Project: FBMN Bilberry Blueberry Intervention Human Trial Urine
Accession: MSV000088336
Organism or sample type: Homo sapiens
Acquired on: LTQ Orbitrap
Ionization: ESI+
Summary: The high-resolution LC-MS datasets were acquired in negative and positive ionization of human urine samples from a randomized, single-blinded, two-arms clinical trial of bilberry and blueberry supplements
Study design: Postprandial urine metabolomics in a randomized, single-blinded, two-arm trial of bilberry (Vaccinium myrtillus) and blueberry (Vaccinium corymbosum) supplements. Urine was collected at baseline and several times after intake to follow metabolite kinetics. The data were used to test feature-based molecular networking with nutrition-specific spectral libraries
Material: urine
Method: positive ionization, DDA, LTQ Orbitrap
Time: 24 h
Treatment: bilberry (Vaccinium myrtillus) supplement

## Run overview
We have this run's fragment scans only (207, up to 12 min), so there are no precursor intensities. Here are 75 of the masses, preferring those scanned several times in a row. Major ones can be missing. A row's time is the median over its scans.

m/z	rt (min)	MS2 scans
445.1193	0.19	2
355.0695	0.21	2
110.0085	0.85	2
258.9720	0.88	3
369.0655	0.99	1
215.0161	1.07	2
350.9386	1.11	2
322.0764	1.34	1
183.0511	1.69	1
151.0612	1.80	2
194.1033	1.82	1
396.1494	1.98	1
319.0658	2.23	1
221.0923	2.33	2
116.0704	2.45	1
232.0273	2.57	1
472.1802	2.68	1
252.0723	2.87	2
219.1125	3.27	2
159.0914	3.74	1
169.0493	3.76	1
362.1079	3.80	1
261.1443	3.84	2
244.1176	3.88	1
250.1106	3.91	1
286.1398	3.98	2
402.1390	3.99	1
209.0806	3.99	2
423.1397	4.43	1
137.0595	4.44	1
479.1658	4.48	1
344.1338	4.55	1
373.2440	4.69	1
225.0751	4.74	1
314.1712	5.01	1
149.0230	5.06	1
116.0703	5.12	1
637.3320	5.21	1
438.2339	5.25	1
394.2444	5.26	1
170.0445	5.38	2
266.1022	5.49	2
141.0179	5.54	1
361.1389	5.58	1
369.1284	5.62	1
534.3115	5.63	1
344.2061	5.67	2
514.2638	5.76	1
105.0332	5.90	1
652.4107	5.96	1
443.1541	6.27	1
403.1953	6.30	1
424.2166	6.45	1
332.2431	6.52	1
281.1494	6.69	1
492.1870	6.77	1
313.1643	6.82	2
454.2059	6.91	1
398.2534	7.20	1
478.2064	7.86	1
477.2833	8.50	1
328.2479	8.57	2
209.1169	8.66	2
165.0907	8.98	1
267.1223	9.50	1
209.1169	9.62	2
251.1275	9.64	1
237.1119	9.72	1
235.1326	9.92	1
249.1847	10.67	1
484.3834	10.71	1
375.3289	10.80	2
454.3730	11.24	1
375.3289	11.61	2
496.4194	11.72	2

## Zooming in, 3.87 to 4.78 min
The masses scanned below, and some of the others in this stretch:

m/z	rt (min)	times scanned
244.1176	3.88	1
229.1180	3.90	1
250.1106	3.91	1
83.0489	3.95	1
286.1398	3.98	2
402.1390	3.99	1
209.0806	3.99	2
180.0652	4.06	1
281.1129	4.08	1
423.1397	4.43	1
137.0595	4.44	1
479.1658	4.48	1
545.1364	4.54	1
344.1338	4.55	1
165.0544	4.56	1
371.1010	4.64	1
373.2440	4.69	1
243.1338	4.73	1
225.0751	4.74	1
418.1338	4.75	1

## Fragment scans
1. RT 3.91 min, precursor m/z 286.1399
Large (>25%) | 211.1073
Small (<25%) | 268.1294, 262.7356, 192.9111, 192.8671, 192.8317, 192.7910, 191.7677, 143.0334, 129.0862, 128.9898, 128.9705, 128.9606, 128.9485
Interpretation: C12H20N3O5+; most likely C12H19N3O5 as [M+H]+. No structure assigned. Class: Carboxylic acids and derivatives.
Ranked candidates for C12H19N3O5 [M+H]+:
CCN1C(=O)N(CCC(=O)NCC(=O)O)C(=O)C1(C)C (in silico) 0.10
NC(=O)C1CCN(C(=O)CCC(=O)NCC(=O)O)CC1 (in silico) 0.03
none of these 0.87
Assigned peaks:
211.1073 C10H15N2O3+
268.1294 C12H18N3O4+

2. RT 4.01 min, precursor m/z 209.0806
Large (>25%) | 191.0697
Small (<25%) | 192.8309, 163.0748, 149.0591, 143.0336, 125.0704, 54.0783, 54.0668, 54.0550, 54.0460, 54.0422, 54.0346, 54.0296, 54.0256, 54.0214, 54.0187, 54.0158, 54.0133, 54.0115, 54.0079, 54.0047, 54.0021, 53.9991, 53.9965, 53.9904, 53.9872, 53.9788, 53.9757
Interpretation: C11H13O4+; most likely C11H12O4 as [M+H]+. No structure assigned.
Assigned peaks:
149.0591 C9H9O2+
163.0748 C10H11O2+
191.0697 C11H11O3+

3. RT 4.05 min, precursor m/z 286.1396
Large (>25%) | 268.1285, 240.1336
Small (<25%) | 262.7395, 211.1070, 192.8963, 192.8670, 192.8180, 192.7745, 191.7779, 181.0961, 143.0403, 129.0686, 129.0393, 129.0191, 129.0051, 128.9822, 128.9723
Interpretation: C12H20N3O5+; most likely C12H19N3O5 as [M+H]+. No structure assigned. A better scan would help confirm this.
Assigned peaks:
211.1070 C10H15N2O3+
240.1336 C11H18N3O3+
268.1285 C12H18N3O4+

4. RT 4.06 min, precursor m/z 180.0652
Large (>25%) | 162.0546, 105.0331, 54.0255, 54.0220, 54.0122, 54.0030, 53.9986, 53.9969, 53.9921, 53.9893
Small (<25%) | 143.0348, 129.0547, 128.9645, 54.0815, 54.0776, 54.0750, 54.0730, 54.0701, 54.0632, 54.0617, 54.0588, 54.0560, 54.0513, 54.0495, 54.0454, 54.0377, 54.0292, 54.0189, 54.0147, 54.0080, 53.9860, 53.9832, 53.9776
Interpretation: [M+H]+ of C9H9NO3; a weak lead is Hippuric acid, O=C(O)CNC(=O)c1ccccc1 or something close to it. Some main peaks are unassigned, so the spectrum may be mixed.

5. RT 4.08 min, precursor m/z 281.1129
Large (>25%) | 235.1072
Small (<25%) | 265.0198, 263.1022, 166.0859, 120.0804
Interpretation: C13H17N2O5+; most likely C13H16N2O5 as [M+H]+. No structure assigned. A better scan would help confirm this.
Assigned peaks:
120.0804 C8H10N+
166.0859 C9H12NO2+
235.1072 C12H15N2O3+
263.1022 C13H15N2O4+

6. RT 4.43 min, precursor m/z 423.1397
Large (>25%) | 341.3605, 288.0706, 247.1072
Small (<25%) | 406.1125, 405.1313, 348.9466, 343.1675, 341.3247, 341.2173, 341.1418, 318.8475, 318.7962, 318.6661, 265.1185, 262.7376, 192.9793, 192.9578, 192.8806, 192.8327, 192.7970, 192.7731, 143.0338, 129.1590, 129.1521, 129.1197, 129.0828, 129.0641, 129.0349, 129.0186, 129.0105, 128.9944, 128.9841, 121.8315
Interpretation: Ion formula probably C19H23N2O9+.
Assigned peaks:
129.0186 C5H5O4+
247.1072 C13H15N2O3+
265.1185 C13H17N2O4+
288.0706 C11H14NO8+
406.1125 C19H20NO9+

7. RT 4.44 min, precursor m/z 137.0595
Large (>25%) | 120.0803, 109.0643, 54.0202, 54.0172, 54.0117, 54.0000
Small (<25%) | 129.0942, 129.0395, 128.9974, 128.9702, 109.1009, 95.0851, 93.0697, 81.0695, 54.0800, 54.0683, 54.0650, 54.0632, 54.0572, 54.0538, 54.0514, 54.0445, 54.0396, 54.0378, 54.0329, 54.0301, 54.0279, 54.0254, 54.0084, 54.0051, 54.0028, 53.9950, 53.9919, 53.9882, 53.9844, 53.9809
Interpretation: Losses from the precursor: CO to 109.0643, CO2 to 93.0697.

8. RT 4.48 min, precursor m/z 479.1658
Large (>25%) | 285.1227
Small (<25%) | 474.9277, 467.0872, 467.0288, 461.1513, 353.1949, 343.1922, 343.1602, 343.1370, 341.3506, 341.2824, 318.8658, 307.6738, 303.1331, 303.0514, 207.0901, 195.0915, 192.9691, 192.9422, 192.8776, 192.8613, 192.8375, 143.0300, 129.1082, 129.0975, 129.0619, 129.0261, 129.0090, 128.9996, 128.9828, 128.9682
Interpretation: Ion formula probably C22H27N2O10+.
Assigned peaks:
195.0915 C13H11N2+
285.1227 C16H17N2O3+
303.1331 C16H19N2O4+

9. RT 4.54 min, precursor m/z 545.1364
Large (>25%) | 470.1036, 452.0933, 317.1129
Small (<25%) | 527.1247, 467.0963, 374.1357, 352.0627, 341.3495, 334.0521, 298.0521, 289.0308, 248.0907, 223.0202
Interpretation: C21H29N4O9S2+; most likely C21H28N4O9S2 as [M+H]+. No structure assigned.
Ranked candidates for C21H28N4O9S2 [M+H]+:
NC(CSSCC(NC(=O)CCC(NC(=O)Cc1ccccc1)C(=O)O)C(=O)NCC(=O)O)C(=O)O (in silico) 0.17
none of these 0.83
Assigned peaks:
248.0907 C13H14NO4+
452.0933 C19H22N3O6S2+
470.1036 C19H24N3O7S2+
527.1247 C21H27N4O8S2+

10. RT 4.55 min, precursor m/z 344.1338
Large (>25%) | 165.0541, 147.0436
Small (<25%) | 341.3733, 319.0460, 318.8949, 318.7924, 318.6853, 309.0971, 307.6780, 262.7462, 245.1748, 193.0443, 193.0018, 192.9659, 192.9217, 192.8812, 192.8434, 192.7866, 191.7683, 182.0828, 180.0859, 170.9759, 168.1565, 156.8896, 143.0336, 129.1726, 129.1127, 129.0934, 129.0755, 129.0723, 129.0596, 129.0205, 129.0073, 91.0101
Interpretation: C15H22NO8+; most likely C15H18O8 as [M+NH4]+. No structure assigned.
Ranked candidates for C15H18O8 [M+NH4]+:
Coumaroyl Hexoside, O=C(C=Cc1ccc(O)cc1)OC1OC(CO)C(O)C(O)C1O 0.13
O=C(C=Cc1ccccc1O)OC1OC(CO)C(O)C(O)C1O 0.04
O=C(O)C=Cc1ccc(OC2OC(CO)C(O)C(O)C2O)cc1 0.04
none of these 0.79
Assigned peaks:
147.0436 C9H7O2+
165.0541 C9H9O3+
180.0859 C6H14NO5+
309.0971 C15H17O7+

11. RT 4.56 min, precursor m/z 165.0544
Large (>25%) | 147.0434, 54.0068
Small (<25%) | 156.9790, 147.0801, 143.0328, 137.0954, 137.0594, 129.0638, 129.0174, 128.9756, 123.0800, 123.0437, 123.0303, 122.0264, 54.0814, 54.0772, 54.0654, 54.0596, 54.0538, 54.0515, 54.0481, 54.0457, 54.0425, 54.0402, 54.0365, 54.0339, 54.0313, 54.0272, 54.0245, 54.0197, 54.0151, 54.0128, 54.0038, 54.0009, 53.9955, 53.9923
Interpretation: Composition C9H9O3+; not identified further. Some main peaks are unassigned, so the spectrum may be mixed.

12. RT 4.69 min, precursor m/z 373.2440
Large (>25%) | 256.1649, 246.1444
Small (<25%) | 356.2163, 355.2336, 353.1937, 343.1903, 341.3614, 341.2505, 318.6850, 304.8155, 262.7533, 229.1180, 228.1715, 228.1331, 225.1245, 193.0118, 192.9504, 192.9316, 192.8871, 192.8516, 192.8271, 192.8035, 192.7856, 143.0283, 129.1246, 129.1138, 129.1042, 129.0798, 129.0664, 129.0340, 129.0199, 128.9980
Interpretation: Composition C17H33N4O5+; not identified further.
Assigned peaks:
129.0340 C9H5O+
193.0118 C9H5O5+
228.1331 C10H18N3O3+
229.1180 C10H17N2O4+
246.1444 C10H20N3O4+
256.1649 C12H22N3O3+
355.2336 C17H31N4O4+
356.2163 C17H30N3O5+

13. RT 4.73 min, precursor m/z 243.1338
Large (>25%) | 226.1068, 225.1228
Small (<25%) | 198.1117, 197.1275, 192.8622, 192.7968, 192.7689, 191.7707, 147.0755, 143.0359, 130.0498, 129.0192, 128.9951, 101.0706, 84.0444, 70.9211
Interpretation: C11H19N2O4+; most likely C11H18N2O4 as [M+H]+. No structure assigned. Class: Carboxylic acids and derivatives.
Assigned peaks:
101.0706 C4H9N2O+
130.0498 C5H8NO3+
197.1275 C10H17N2O2+
198.1117 C10H16NO3+
225.1228 C11H17N2O3+
226.1068 C11H16NO4+

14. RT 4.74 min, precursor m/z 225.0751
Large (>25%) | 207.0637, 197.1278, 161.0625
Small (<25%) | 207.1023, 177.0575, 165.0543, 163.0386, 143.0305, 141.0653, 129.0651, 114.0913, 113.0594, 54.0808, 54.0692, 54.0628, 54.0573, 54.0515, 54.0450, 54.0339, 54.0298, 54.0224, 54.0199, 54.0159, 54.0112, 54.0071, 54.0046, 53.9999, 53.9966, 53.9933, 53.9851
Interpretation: Ion formula probably C11H13O5+. Some main peaks are unassigned, so the spectrum may be mixed.

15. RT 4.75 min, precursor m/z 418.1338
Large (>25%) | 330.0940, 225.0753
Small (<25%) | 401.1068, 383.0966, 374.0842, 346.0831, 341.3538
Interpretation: C17H24NO11+; most likely C17H20O11 as [M+NH4]+. No structure assigned.
Assigned peaks:
225.0753 C11H13O5+
330.0940 C14H18O9+•
374.0842 C15H18O11+•
383.0966 C17H19O10+
401.1068 C17H21O11+

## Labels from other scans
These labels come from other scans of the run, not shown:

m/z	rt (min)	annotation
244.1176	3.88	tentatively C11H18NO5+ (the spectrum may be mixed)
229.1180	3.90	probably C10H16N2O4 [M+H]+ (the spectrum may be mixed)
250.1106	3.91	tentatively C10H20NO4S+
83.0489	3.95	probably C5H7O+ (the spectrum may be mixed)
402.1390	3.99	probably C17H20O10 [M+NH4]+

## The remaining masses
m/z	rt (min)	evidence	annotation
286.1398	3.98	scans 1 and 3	probably C12H19N3O5 [M+H]+
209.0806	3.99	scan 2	probably C11H12O4 [M+H]+
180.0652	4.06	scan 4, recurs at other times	tentatively Hippuric acid or an isomer, C9H9NO3 [M+H]+ (the spectrum may be mixed) (perhaps background, or a peak's tail)
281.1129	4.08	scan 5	probably C13H16N2O5 [M+H]+
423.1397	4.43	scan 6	tentatively C19H23N2O9+
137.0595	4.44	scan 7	unassigned
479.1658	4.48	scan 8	tentatively C22H27N2O10+
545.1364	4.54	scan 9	probably C21H28N4O9S2 [M+H]+
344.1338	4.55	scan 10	probably C15H18O8 [M+NH4]+
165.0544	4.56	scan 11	probably C9H9O3+ (the spectrum may be mixed)
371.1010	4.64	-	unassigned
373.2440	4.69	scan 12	C17H33N4O5+
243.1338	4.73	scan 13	probably C11H18N2O4 [M+H]+
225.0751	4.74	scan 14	tentatively C11H13O5+ (the spectrum may be mixed)
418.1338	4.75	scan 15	probably C17H20O11 [M+NH4]+